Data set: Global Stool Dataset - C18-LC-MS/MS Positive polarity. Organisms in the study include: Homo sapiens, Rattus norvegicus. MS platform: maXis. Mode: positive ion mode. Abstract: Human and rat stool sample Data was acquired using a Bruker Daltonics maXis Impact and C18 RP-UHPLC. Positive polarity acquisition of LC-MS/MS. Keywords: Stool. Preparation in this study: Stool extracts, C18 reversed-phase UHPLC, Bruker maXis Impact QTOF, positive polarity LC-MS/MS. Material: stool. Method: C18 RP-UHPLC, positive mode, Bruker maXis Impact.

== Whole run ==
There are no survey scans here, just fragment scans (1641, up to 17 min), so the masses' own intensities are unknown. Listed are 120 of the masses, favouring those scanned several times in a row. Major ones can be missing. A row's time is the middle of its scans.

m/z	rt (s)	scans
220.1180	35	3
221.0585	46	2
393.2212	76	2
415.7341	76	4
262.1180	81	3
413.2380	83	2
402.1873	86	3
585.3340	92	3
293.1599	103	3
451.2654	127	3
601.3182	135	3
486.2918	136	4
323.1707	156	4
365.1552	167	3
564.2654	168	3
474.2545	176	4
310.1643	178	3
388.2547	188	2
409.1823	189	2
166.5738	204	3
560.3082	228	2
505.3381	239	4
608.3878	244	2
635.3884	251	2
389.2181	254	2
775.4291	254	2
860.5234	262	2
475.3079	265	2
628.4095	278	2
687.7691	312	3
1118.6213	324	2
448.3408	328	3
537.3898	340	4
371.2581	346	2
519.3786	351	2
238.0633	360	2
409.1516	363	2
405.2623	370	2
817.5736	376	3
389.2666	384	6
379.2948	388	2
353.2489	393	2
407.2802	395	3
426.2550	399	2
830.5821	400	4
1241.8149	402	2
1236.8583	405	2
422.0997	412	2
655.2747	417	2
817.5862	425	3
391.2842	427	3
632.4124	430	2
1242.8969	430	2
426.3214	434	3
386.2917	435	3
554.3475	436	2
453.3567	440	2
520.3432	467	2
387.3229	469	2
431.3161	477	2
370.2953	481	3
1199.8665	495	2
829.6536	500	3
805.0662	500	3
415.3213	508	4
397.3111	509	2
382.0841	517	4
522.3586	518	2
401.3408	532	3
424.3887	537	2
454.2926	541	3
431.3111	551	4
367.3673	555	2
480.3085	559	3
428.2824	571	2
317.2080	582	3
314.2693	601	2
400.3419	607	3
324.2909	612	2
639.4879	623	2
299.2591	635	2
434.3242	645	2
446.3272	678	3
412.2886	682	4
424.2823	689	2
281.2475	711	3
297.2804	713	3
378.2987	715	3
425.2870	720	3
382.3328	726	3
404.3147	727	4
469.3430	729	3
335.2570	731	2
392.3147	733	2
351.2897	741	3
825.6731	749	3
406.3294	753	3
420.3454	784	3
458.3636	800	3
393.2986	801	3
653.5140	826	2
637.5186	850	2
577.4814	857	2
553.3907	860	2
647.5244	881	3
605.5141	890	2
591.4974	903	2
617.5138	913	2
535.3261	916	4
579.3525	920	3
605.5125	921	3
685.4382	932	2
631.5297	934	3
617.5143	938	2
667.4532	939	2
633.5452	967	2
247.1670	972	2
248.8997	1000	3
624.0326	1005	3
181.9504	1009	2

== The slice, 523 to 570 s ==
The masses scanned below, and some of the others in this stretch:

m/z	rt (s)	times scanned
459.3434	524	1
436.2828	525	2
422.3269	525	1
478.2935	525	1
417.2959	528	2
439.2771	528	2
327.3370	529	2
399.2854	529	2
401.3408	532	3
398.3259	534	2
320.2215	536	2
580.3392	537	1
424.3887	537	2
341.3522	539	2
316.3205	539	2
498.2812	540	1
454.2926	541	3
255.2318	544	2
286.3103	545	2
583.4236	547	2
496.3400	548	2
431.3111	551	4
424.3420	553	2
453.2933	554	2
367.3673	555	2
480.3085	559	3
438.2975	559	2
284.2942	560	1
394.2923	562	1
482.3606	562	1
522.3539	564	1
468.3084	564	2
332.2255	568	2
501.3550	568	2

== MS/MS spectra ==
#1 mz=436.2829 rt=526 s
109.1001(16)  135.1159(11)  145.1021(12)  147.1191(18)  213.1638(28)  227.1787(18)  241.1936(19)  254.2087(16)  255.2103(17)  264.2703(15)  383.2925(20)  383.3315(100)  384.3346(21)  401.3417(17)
Tentative composition C21H43NO6P+. A better scan would help confirm this. Much of the strong signal is not assigned to this ion.

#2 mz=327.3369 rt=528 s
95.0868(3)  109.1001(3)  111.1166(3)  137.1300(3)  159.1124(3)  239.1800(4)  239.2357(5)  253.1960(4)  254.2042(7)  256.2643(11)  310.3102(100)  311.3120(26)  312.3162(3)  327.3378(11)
Mass differences fit NH3 to 310.3102. Ranked ion formulas (unconfirmed): C20H43N2O+, score 0.84. If right, neutral C20H42N2O, [M+H]+. Assuming C20H43N2O+: peaks explained: 310.3102 C20H40NO+, 256.2643 C16H34NO+, 239.2357 C16H31O+.

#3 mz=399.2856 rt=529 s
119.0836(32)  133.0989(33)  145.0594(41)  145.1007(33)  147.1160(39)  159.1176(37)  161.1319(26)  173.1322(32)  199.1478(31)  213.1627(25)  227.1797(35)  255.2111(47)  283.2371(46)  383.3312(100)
Tentative composition C26H39O3+. A better scan would help confirm this.
Peak formulas, by exact mass: 255.2111 C19H27+; 227.1797 C17H23+; 213.1627 C16H21+; 199.1478 C15H19+; 173.1322 C13H17+; 161.1319 C12H17+; 159.1176 C12H15+; 147.1160 C11H15+; 145.1007 C11H13+

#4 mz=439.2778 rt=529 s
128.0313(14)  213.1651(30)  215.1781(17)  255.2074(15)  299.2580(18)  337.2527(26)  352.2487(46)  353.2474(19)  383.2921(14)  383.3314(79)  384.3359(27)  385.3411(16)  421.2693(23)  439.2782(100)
C21H40N2NaO6+; most likely C21H40N2O6 as [M+Na]+. No structure assigned. Another ion of the same compound would help confirm this.
Peak formulas, by exact mass: 439.2782 precursor; 421.2693 C21H38N2NaO5+ loss of H2O; 352.2487 C20H34NO4+; 299.2580 C18H35O3+; 213.1651 C16H21+; 128.0313 C3H7NNaO3+

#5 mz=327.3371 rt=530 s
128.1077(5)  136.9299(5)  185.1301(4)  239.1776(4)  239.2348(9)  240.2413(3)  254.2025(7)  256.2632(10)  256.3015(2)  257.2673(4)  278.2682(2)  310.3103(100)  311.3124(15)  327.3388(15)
Mass differences fit NH3 to 310.3103. Ranked ion formulas (unconfirmed): C20H43N2O+, score 0.85. If right, neutral C20H42N2O, [M+H]+. Assuming C20H43N2O+: assigned product ions: 310.3103 C20H40NO+, 256.2632 C16H34NO+, 239.2348 C16H31O+, 128.1077 C7H14NO+. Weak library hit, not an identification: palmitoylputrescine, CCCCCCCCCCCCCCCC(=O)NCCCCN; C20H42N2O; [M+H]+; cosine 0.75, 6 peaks.

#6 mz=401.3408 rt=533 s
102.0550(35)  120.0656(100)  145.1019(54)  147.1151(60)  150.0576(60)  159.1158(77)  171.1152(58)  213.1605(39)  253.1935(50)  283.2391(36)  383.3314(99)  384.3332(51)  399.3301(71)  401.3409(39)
Composition C27H45O2+; not identified further. Class: Steroids and steroid derivatives.
Peak formulas, by exact mass: 401.3409 precursor; 383.3314 C27H43O+ loss of H2O; 283.2391 C21H31+; 171.1152 C13H15+; 159.1158 C12H15+; 145.1019 C11H13+
Possible structures (probability): alfacalcidol, C=C1C(=CC=C2CCCC3(C)C2CCC3C(C)CCCC(C)C)CC(O)CC1O as [M+H]+ 0.21; 5beta-cholestane-3alpha,7alpha,12alpha,26-tetrol, CC(CO)CCCC(C)C1CCC2C3C(O)CC4CC(O)CCC4(C)C3CC(O)C12C as [M+H-2H2O]+ 0.05; none of these 0.74

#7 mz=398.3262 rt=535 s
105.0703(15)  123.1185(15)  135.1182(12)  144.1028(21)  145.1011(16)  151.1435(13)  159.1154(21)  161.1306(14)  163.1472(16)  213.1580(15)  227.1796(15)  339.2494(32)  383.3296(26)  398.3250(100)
Tentative composition C23H44NO4+. A better scan would help confirm this.

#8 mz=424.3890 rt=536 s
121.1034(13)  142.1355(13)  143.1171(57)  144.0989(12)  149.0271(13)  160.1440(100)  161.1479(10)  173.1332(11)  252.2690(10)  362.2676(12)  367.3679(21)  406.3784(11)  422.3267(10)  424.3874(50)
Mass differences fit H2O to 406.3784. Fragments with one fitting formula: 173.1332 C13H17+, 160.1440 C7H18N3O+. Ranked ion formulas (unconfirmed): C25H50N3O2+, score 0.28.

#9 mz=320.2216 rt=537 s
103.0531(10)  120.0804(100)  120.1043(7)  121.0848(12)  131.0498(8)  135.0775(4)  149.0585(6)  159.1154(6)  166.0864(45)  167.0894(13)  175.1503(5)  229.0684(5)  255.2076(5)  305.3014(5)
Likely Phe-C10:0, CCCCCCCCCC(=O)NC(Cc1ccccc1)C(=O)O (C19H29NO3, [M+H]+). Class: Carboxylic acids and derivatives.
Peak formulas, by exact mass: 166.0864 C9H12NO2+ (piece *NC(Cc1ccccc1)C(=O)O); 159.1154 C12H15+; 149.0585 C9H9O2+ (piece *C(Cc1ccccc1)C(=O)O); 131.0498 C9H7O+; 120.0804 C8H10N+ phenylalanine immonium; 103.0531 C8H7+
Possible structures for C19H29NO3 [M+H]+ (probability): Phe-C10:0, CCCCCCCCCC(=O)NC(Cc1ccccc1)C(=O)O 0.72; none of these 0.28

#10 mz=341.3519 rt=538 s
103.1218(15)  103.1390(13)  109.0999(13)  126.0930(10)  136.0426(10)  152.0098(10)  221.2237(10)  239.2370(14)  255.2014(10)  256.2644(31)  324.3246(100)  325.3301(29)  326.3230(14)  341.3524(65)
C21H45N2O+; most likely C21H44N2O as [M+H]+. No structure assigned.
Peak formulas, by exact mass: 341.3524 precursor; 324.3246 C21H42NO+ loss of NH3; 256.2644 C16H34NO+ loss of C5H11N; 239.2370 C16H31O+; 109.0999 C8H13+; 103.1218 C5H15N2+

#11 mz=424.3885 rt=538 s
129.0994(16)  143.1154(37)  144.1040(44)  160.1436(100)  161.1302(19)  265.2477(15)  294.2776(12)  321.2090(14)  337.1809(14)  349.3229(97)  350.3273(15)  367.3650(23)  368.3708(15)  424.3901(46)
Fragments with one fitting formula: 160.1436 C7H18N3O+.

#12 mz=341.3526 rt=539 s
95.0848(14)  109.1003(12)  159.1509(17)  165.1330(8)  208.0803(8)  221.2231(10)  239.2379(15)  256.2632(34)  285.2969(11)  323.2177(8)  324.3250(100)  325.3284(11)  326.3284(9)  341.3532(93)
C21H45N2O+; most likely C21H44N2O as [M+H]+. No structure assigned.
Peak formulas, by exact mass: 341.3532 precursor; 324.3250 C21H42NO+ loss of NH3; 256.2632 C16H34NO+ loss of C5H11N; 239.2379 C16H31O+; 109.1003 C8H13+; 95.0848 C7H11+

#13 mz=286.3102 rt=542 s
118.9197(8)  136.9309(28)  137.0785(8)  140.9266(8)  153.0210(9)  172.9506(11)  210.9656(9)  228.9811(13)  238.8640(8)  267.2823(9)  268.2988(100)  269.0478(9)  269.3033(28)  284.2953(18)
Tentative composition C18H40NO+.
Peak formulas, by exact mass: 268.2988 C18H38N+ loss of H2O

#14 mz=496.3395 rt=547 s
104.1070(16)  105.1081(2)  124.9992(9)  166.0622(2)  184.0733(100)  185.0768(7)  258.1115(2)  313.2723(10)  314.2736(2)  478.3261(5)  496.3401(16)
[M+H]+ of LPC 16:0, C24H50NO7P (rule-based lipid annotation). Branching and the place of the chain on the backbone are not determined.
Peak formulas, by exact mass: 496.3401 precursor; 478.3261 C24H49NO6P+ loss of H2O; 313.2723 C19H37O3+; 184.0733 C5H15NO4P+; 124.9992 C2H6O4P+; 104.1070 C5H14NO+

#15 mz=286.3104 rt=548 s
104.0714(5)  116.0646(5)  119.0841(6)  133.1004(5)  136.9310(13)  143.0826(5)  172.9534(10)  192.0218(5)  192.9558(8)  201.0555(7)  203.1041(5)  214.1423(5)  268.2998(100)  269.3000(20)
Tentatively the lipid SPB 18:0;O (C18H39NO, [M+H]+).
Peak formulas, by exact mass: 268.2998 C18H38N+ loss of H2O

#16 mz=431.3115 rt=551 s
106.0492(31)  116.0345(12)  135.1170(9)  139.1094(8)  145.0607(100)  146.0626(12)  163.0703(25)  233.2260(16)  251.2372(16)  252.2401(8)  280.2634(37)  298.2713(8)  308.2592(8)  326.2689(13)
Tentatively N-3-hydroxy-13-methyl-hexadecanoyl glycyl-serine, CC(C)CCCCCCCCCCCC(O)CC(=O)NCC(=O)NC(CO)C(=O)O or a related isomer (C22H42N2O6, [M+H]+). Class: Carboxylic acids and derivatives.
Peak formulas, by exact mass: 326.2689 C19H36NO3+; 308.2592 C19H34NO2+; 298.2713 C18H36NO2+; 280.2634 C18H34NO+; 251.2372 C17H31O+; 233.2260 C17H29+; 163.0703 C5H11N2O4+; 145.0607 C5H9N2O3+; 135.1170 C10H15+; 116.0345 C4H6NO3+; 106.0492 C3H8NO3+

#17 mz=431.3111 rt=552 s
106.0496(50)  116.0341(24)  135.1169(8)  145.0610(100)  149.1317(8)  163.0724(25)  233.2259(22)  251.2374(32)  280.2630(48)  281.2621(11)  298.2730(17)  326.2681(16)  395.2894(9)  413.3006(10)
Tentatively N-3-hydroxy-13-methyl-hexadecanoyl glycyl-serine, CC(C)CCCCCCCCCCCC(O)CC(=O)NCC(=O)NC(CO)C(=O)O or a related isomer (C22H42N2O6, [M+H]+).
Peak formulas, by exact mass: 413.3006 C22H41N2O5+ loss of H2O; 395.2894 C22H39N2O4+ loss of 2 H2O; 326.2681 C19H36NO3+; 298.2730 C18H36NO2+; 280.2630 C18H34NO+; 251.2374 C17H31O+; 233.2259 C17H29+; 163.0724 C5H11N2O4+; 149.1317 C11H17+; 145.0610 C5H9N2O3+; 135.1169 C10H15+; 116.0341 C4H6NO3+; 106.0496 C3H8NO3+

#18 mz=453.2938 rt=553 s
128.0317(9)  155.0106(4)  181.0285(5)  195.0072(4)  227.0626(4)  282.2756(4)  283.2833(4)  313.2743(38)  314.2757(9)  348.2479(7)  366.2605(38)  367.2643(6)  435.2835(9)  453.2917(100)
Comes out with scan 16, and together they fit one molecule, C22H42N2O6, as [M+H]+ there and [M+Na]+ here. Tentatively N-3-hydroxy-13-methyl-hexadecanoyl glycyl-serine, CC(C)CCCCCCCCCCCC(O)CC(=O)NCC(=O)NC(CO)C(=O)O or a related isomer (C22H42N2O6, [M+Na]+). Class: Carboxylic acids and derivatives. Another ion of the same compound would help confirm this.
Peak formulas, by exact mass: 453.2917 precursor; 435.2835 C22H40N2NaO5+ loss of H2O; 348.2479 C19H35NNaO3+; 313.2743 C19H37O3+; 227.0626 C7H12N2NaO5+; 128.0317 C3H7NNaO3+

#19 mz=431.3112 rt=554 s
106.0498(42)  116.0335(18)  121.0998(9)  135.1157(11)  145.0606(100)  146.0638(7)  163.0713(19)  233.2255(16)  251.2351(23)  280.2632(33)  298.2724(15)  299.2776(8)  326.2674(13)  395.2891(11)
Tentatively N-3-hydroxy-13-methyl-hexadecanoyl glycyl-serine, CC(C)CCCCCCCCCCCC(O)CC(=O)NCC(=O)NC(CO)C(=O)O or a related isomer (C22H42N2O6, [M+H]+). Class: Carboxylic acids and derivatives.
Peak formulas, by exact mass: 395.2891 C22H39N2O4+ loss of 2 H2O; 326.2674 C19H36NO3+; 298.2724 C18H36NO2+; 280.2632 C18H34NO+; 251.2351 C17H31O+; 233.2255 C17H29+; 163.0713 C5H11N2O4+; 145.0606 C5H9N2O3+; 135.1157 C10H15+; 121.0998 C9H13+; 116.0335 C4H6NO3+; 106.0498 C3H8NO3+

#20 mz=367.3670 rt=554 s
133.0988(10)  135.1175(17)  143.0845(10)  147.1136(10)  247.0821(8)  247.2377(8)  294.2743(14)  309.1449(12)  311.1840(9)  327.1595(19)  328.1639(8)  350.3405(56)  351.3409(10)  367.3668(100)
Probably FA 19:1 amide of putrescine, C23H46N2O, as [M+H]+.

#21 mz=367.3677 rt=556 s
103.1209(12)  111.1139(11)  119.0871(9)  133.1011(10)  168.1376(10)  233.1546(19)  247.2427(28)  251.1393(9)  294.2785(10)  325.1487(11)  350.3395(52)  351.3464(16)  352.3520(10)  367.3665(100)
Tentative composition C23H47N2O+. A better scan would help confirm this.

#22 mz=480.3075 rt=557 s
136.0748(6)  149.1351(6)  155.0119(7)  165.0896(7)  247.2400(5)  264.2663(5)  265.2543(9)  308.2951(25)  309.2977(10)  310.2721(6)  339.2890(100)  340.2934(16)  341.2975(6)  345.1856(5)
Fragments are those of a lysophosphatidylethanolamine. Mass fits LPE 18:1, C23H46NO7P, as [M+H]+.
Peak formulas, by exact mass: 339.2890 C21H39O3+; 310.2721 C19H36NO2+; 308.2951 C20H38NO+; 265.2543 C18H33O+; 264.2663 C18H34N+; 247.2400 C18H31+; 165.0896 C10H13O2+; 136.0748 C8H10NO+

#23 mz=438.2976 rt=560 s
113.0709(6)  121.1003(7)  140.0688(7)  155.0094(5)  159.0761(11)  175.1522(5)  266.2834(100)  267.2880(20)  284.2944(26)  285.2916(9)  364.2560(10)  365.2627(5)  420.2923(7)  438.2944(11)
Tentatively the lipid LPE O-16:1 (C21H44NO6P, [M+H]+). A better scan would help confirm this.
Peak formulas, by exact mass: 438.2944 precursor; 284.2944 C18H38NO+; 266.2834 C18H36N+; 155.0094 C3H8O5P+; 121.1003 C9H13+

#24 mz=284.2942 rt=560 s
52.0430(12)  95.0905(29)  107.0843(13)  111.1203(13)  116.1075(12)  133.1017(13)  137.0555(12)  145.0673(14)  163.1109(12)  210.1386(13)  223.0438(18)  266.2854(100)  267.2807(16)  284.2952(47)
Tentative composition C18H38NO+. Much of the strong signal is not assigned to this ion.

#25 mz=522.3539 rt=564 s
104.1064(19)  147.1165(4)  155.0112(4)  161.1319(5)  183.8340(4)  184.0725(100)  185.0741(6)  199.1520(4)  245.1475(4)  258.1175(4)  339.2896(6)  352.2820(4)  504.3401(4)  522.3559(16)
lysophosphatidylcholine; LPC 18:1; C26H52NO7P; [M+H]+.
Peak formulas, by exact mass: 522.3559 precursor; 352.2820 C21H38NO3+; 339.2896 C21H39O3+; 184.0725 C5H15NO4P+; 161.1319 C12H17+; 147.1165 C11H15+; 104.1064 C5H14NO+

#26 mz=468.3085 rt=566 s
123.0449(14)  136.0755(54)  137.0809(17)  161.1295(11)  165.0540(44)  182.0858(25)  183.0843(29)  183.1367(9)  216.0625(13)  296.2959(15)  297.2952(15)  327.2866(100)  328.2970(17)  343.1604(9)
Composition C22H47NO7P+; not identified further. A better scan would help confirm this.
Peak formulas, by exact mass: 327.2866 C20H39O3+; 296.2959 C19H38NO+; 216.0625 C5H15NO6P+; 183.1367 C11H19O2+; 165.0540 C9H9O3+; 136.0755 C8H10NO+; 123.0449 C7H7O2+

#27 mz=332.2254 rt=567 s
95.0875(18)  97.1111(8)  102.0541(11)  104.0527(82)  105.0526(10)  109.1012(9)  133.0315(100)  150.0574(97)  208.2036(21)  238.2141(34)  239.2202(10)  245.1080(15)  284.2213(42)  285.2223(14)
Level 3: C17H33NO3S | [M+H]+ | Met-C12:0 or isomer | CCCCCCCCCCCC(=O)NC(CCSC)C(=O)O Branching and double-bond position are not determined by this spectrum.
Peak formulas, by exact mass: 284.2213 C16H30NO3+ loss of CH4S; 238.2141 C15H28NO+ loss of C2H6O2S; 150.0574 C5H12NO2S+; 133.0315 C5H9O2S+; 109.1012 C8H13+; 104.0527 C4H10NS+; 102.0541 C4H8NO2+

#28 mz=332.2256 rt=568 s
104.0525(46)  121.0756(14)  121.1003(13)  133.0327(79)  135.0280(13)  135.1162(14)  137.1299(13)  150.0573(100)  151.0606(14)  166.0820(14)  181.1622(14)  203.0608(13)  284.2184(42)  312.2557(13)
Likely Met-C12:0, CCCCCCCCCCCC(=O)NC(CCSC)C(=O)O or a close isomer (C17H33NO3S, [M+H]+). Class: Carboxylic acids and derivatives.
Peak formulas, by exact mass: 150.0573 C5H12NO2S+; 135.1162 C10H15+; 133.0327 C5H9O2S+; 121.1003 C9H13+; 104.0525 C4H10NS+
Possible structures for C17H33NO3S [M+H]+ (probability): Met-C12:0, CCCCCCCCCCCC(=O)NC(CCSC)C(=O)O 0.47; none of these 0.53

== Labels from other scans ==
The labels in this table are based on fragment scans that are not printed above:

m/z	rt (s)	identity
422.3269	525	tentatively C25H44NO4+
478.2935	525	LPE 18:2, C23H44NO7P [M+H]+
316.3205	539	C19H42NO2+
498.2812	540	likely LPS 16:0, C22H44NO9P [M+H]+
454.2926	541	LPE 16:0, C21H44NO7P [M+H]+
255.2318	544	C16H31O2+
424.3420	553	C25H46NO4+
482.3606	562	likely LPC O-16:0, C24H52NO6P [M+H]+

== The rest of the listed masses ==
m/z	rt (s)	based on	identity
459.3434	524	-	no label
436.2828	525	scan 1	tentatively C21H43NO6P+ (the spectrum may be mixed)
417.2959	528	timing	probably [M+H]+ of the molecule that gives 439.2771 (C21H40N2O6)
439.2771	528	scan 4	probably C21H40N2O6 [M+Na]+
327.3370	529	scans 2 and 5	no label
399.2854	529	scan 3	tentatively C26H39O3+
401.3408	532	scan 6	C27H45O2+
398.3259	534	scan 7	tentatively C23H44NO4+
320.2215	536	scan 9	likely Phe-C10:0, C19H29NO3 [M+H]+
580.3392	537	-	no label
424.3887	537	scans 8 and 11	no label
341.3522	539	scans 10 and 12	probably C21H44N2O [M+H]+
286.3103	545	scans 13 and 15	tentatively SPB 18:0;O, C18H39NO [M+H]+
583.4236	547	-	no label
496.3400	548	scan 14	LPC 16:0, C24H50NO7P [M+H]+
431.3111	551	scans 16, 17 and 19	tentatively N-3-hydroxy-13-methyl-hexadecanoyl glycyl-serine or an isomer, C22H42N2O6 [M+H]+
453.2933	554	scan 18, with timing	probably [M+Na]+ of the molecule that gives 431.3111 (C22H42N2O6)
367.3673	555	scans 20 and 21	likely FA 19:1 amide of putrescine, C23H46N2O [M+H]+
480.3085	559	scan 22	LPE 18:1, C23H46NO7P [M+H]+
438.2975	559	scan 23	tentatively LPE O-16:1, C21H44NO6P [M+H]+
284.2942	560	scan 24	tentatively C18H38NO+ (the spectrum may be mixed)
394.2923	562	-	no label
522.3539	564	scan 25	LPC 18:1, C26H52NO7P [M+H]+
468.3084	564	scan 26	probably C22H47NO7P+
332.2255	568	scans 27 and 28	likely Met-C12:0 or an isomer, C17H33NO3S [M+H]+
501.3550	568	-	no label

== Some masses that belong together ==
- At 528 s, 2 masses probably come from one molecule, C21H40N2O6: 439.2771 [M+Na]+ and 417.2959 [M+H]+.
- At 551 s, 2 masses probably come from one molecule, tentatively N-3-hydroxy-13-methyl-hexadecanoyl glycyl-serine or an isomer (C22H42N2O6): 431.3111 [M+H]+ and 453.2933 [M+Na]+.